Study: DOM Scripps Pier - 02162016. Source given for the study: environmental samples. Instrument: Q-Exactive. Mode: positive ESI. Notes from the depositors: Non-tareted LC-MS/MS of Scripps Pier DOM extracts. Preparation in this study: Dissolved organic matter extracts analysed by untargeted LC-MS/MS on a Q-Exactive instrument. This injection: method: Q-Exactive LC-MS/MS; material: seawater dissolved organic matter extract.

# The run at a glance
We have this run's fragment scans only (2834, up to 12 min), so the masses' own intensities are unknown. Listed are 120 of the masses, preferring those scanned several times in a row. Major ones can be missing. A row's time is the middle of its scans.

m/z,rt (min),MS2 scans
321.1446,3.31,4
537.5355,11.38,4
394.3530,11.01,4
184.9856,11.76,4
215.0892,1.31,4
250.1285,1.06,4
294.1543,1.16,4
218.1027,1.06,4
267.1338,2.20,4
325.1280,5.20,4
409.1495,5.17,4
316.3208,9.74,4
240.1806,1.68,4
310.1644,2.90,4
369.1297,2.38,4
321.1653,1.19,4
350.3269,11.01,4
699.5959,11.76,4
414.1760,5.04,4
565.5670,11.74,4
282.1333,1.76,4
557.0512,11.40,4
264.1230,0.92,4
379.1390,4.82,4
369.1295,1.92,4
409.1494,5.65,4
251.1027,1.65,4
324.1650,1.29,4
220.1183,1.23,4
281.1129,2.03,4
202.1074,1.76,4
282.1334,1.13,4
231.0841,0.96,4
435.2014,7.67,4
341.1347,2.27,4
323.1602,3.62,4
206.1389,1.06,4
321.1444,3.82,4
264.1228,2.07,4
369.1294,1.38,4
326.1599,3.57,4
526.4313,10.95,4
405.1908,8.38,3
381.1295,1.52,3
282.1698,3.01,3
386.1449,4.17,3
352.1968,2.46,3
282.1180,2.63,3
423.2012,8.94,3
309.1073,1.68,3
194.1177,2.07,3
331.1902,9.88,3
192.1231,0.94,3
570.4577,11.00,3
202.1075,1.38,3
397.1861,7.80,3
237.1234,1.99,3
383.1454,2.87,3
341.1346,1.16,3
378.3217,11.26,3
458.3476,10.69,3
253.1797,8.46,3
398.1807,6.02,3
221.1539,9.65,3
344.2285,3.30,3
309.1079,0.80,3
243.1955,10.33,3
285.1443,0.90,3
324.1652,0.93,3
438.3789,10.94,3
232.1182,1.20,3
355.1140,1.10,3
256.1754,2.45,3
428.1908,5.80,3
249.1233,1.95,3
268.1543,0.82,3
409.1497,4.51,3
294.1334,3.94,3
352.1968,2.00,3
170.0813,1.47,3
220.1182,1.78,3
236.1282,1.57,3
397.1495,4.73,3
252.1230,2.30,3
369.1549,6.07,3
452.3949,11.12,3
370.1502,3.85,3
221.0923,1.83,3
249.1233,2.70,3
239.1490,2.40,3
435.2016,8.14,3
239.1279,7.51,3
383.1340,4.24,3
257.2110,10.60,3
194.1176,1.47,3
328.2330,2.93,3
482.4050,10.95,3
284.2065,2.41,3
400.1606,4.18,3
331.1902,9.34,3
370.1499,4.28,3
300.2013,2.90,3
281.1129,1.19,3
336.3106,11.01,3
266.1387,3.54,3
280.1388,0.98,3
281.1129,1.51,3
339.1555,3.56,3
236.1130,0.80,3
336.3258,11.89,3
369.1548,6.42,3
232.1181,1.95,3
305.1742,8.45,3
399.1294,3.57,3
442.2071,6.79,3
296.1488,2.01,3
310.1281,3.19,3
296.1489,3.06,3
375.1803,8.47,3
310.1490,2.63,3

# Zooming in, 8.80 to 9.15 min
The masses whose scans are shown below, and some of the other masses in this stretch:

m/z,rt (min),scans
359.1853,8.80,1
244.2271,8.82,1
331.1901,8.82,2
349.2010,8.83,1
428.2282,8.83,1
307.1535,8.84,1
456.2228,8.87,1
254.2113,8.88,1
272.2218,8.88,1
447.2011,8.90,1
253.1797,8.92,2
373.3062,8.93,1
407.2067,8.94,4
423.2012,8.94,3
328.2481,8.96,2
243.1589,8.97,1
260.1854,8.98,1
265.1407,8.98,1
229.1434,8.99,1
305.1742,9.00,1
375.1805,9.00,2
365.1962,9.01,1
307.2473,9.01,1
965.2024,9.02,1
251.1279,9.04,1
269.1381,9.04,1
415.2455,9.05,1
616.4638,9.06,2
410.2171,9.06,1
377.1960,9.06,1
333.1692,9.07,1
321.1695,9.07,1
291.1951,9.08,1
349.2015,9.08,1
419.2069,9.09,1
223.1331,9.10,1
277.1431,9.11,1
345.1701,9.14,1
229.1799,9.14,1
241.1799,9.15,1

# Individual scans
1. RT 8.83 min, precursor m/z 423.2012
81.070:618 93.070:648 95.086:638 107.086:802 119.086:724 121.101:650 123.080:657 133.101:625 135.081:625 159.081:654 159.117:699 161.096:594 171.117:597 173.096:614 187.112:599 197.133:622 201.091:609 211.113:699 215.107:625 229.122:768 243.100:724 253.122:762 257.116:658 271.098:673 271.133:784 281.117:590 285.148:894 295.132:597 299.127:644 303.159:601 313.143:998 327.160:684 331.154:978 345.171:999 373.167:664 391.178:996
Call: Tentative composition C22H31O8+.

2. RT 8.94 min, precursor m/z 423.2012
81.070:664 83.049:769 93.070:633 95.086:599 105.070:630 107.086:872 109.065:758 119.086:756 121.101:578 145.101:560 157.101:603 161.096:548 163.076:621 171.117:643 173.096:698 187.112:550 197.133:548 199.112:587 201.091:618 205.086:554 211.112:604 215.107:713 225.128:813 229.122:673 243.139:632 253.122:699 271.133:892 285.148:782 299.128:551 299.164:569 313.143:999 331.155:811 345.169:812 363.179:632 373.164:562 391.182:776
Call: C22H31O8+; most likely C22H30O8 as [M+H]+. No structure assigned.

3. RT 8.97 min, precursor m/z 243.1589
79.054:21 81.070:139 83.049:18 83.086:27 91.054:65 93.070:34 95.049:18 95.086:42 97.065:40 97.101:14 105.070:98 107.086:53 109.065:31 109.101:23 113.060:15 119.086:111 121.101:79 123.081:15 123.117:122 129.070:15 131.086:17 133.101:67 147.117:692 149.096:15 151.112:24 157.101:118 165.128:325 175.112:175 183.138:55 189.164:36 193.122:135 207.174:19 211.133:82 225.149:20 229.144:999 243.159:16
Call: A weak lead: FA 12:2;O2 methyl ester, C13H22O4, [M+H]+.

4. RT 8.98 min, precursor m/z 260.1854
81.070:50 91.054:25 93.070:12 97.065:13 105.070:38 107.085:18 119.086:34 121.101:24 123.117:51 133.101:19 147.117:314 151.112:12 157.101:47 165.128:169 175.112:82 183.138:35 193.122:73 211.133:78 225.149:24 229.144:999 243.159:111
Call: Appears at about the same time as scan 3, and together they fit one molecule, C13H22O4, as [M+H]+ there and [M+NH4]+ here. The ion is then C13H26NO4+.

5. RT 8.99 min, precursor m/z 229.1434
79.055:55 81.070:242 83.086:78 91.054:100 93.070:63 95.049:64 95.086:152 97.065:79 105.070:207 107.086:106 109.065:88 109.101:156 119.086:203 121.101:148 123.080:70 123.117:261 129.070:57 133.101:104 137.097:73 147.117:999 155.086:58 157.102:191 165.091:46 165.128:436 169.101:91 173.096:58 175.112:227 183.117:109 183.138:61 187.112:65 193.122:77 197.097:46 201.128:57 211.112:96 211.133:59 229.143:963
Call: Tentative: FA 12:2;O2 (C12H20O4, [M+H]+). Class: fatty acid.

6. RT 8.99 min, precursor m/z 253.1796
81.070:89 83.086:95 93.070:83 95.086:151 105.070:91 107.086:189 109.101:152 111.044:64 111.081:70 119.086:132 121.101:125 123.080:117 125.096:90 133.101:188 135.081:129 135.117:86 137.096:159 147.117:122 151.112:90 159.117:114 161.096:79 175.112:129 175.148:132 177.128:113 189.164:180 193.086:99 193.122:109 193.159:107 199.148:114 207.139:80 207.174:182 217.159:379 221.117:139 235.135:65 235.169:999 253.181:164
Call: C15H25O3+; most likely C15H24O3 as [M+H]+. No structure assigned.

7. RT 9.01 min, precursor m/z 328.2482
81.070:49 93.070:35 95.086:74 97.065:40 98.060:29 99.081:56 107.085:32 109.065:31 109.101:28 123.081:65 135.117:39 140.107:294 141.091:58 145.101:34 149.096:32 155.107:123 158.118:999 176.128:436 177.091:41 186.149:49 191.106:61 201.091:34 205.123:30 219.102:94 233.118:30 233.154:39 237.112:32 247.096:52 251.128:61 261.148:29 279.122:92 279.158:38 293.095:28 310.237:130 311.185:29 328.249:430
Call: Neutral losses: H2O to 310.237. [M+H]+ of C18H33NO4; probably CC(C)CC1NC(=O)CCCCCCCC(C)OC(=O)CC1O or a near isomer.

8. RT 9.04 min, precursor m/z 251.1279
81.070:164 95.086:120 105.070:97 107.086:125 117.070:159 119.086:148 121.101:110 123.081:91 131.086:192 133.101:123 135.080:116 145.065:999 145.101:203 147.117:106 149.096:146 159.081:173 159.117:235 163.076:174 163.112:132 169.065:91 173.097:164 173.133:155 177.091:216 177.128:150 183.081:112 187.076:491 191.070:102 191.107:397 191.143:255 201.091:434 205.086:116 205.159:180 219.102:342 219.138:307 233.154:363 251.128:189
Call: C14H19O4+; most likely C14H18O4 as [M+H]+. No structure assigned.

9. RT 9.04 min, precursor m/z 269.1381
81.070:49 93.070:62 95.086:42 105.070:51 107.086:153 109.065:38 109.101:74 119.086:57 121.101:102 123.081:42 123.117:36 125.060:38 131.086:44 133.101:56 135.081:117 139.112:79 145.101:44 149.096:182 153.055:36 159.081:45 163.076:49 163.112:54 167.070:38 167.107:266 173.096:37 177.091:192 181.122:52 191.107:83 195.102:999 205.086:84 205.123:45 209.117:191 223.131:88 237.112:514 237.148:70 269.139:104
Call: C14H21O5+; most likely C14H20O5 as [M+H]+. No structure assigned.

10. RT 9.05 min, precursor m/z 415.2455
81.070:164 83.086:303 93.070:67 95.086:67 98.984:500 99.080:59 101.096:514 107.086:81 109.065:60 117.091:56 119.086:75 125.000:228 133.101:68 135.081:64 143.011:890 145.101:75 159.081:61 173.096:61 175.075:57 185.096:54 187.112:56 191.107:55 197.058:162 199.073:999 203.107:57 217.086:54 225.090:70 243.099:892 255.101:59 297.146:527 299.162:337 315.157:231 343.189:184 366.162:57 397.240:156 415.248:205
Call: Level 3: C18H39O8P | [M+H]+ | CCCCOCCOP(=O)(OCCOCCCC)OCCOCCC(C)O or isomer

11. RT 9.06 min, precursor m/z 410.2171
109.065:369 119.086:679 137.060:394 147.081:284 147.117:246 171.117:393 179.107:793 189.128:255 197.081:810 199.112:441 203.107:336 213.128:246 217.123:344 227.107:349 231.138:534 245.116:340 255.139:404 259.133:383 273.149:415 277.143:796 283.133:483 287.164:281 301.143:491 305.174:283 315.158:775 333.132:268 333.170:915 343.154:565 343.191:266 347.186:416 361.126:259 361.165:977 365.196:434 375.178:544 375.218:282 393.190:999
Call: C21H32NO7+; most likely C21H28O7 as [M+NH4]+. No structure assigned.

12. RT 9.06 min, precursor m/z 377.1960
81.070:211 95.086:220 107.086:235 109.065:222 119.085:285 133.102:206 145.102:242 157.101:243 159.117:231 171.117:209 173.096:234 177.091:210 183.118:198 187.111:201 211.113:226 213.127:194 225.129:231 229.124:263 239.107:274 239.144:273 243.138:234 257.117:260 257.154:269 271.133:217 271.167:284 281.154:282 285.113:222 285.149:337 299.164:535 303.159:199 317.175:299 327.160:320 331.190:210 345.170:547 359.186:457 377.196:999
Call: C21H29O6+; most likely C21H28O6 as [M+H]+. No structure assigned.

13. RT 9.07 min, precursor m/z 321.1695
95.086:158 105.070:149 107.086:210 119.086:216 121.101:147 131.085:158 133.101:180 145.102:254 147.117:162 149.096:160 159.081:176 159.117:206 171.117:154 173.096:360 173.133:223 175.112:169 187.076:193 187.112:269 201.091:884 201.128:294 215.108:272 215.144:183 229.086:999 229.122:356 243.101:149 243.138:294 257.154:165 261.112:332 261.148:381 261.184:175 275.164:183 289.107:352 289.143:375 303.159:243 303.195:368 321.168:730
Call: Neutral losses: H2O to 303.159, CH4O to 289.143, C2H4O2 to 261.148, C6H10O5 to 159.117. Ion formula C18H25O5+; adduct and structure open.

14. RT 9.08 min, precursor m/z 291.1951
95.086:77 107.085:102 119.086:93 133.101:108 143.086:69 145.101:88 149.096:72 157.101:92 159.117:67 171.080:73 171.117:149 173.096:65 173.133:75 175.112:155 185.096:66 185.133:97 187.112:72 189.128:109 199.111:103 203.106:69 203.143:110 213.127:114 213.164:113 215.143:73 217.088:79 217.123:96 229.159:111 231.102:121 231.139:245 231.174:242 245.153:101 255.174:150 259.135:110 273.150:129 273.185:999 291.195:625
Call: C18H27O3+; most likely C18H26O3 as [M+H]+. No structure assigned.

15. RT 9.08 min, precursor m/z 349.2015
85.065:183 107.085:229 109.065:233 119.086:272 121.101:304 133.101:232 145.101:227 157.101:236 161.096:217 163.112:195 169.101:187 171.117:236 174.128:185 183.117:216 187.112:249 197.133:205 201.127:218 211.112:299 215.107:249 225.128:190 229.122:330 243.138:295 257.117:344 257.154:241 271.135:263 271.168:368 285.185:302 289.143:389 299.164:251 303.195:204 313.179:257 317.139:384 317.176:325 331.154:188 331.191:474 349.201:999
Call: Neutral losses: H2O to 331.191, CH4O to 317.176, CH2O2 + H2O to 285.185. C20H29O5+; most likely C20H28O5 as [M+H]+. No structure assigned.

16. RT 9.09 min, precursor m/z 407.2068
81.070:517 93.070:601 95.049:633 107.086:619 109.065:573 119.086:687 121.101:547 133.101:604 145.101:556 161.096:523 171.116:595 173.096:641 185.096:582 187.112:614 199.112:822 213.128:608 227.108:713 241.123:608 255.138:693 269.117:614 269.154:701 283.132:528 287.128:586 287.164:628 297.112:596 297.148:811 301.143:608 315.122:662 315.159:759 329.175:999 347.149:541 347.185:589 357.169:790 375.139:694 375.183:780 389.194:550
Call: Neutral losses: C2H4O2 to 347.185. C22H31O7+; most likely C22H30O7 as [M+H]+. No structure assigned.

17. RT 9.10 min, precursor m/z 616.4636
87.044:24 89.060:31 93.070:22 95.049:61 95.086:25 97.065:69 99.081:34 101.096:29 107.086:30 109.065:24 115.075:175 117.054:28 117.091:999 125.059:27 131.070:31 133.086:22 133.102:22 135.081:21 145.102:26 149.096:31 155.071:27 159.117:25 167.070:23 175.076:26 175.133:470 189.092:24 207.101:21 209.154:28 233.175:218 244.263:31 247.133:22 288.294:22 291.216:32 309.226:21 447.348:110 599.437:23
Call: PPG (10), CC(O)COC(C)COC(C)COC(C)COC(C)COC(C)COC(C)COC(C)COC(C)COC(C)CO or a close isomer (C30H62O11, [M+NH4]+). Likely class: Organooxygen compounds.
Structure candidates for C30H62O11 [M+NH4]+, most likely first:
PPG (10), CC(O)COC(C)COC(C)COC(C)COC(C)COC(C)COC(C)COC(C)COC(C)COC(C)CO 46%
CC(O)COC(C)COC(C)COC(C)COC(C)COCC(C)OCC(C)OCC(C)OCC(C)OCC(C)O 10%
other 44%

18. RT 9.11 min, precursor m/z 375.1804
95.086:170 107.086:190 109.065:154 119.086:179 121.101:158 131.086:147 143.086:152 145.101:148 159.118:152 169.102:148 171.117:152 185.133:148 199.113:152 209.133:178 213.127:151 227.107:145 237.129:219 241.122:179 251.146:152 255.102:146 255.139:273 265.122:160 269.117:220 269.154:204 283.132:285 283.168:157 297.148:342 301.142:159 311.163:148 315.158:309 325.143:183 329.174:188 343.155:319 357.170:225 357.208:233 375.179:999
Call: Comes out with scan 11, and together they fit one molecule, C21H28O7, as [M+NH4]+ there and [M+H-H2O]+ here. The ion is then C21H27O6+.

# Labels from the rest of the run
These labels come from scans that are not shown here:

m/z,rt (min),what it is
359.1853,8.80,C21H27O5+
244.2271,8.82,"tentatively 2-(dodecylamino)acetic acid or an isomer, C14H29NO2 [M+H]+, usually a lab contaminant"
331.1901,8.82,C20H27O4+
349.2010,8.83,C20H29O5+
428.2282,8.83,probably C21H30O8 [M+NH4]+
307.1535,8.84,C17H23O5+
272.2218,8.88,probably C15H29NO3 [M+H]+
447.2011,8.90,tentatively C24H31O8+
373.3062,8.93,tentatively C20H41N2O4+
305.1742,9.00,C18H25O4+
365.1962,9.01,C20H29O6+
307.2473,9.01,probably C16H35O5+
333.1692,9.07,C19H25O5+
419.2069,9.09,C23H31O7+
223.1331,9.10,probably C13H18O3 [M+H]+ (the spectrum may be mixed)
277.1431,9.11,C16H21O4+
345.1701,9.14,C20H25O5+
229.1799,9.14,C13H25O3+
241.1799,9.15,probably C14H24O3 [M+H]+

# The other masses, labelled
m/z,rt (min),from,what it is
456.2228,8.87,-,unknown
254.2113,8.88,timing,probably [M+H-H2O]+ of the molecule that gives 272.2218 (C15H29NO3)
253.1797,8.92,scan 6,probably C15H24O3 [M+H]+
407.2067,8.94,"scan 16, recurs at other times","probably C22H30O7 [M+H]+ (perhaps background, or a peak's tail)"
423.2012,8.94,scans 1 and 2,probably C22H30O8 [M+H]+
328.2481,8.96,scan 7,"likely CC(C)CC1NC(=O)CCCCCCCC(C)OC(=O)CC1O or an isomer, C18H33NO4 [M+H]+"
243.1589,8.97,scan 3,"tentatively FA 12:2;O2 methyl ester, C13H22O4 [M+H]+"
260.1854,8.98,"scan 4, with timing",probably [M+NH4]+ of the molecule that gives 243.1589 (tentatively FA 12:2;O2 methyl ester)
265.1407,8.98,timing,probably [M+Na]+ of the molecule that gives 243.1589 (tentatively FA 12:2;O2 methyl ester)
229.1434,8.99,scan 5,"tentatively FA 12:2;O2 or an isomer, C12H20O4 [M+H]+"
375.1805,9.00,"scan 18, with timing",probably [M+H-H2O]+ of the molecule that gives 410.2171 (C21H28O7)
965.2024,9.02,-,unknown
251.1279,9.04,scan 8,probably C14H18O4 [M+H]+
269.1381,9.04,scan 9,probably C14H20O5 [M+H]+
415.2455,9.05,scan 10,"tentatively CCCCOCCOP(=O)(OCCOCCCC)OCCOCCC(C)O or an isomer, C18H39O8P [M+H]+, usually a lab contaminant"
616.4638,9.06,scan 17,"PPG (10) or an isomer, C30H62O11 [M+NH4]+, usually a lab contaminant"
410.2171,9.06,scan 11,probably C21H28O7 [M+NH4]+
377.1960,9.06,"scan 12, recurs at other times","probably C21H28O6 [M+H]+ (perhaps background, or a peak's tail)"
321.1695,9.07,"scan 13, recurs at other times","C18H25O5+ (perhaps background, or a peak's tail)"
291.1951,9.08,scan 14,probably C18H26O3 [M+H]+
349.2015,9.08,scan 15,probably C20H28O5 [M+H]+

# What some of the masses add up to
- At 8.88 min, 2 masses probably come from one molecule, C15H29NO3: 272.2218 [M+H]+ and 254.2113 [M+H-H2O]+.
- At 8.97 min, 3 masses probably come from one molecule, tentatively FA 12:2;O2 methyl ester (C13H22O4): 243.1589 [M+H]+, 265.1407 [M+Na]+ and 260.1854 [M+NH4]+.
- At 9.06 min, 2 masses probably come from one molecule, C21H28O7: 410.2171 [M+NH4]+ and 375.1805 [M+H-H2O]+.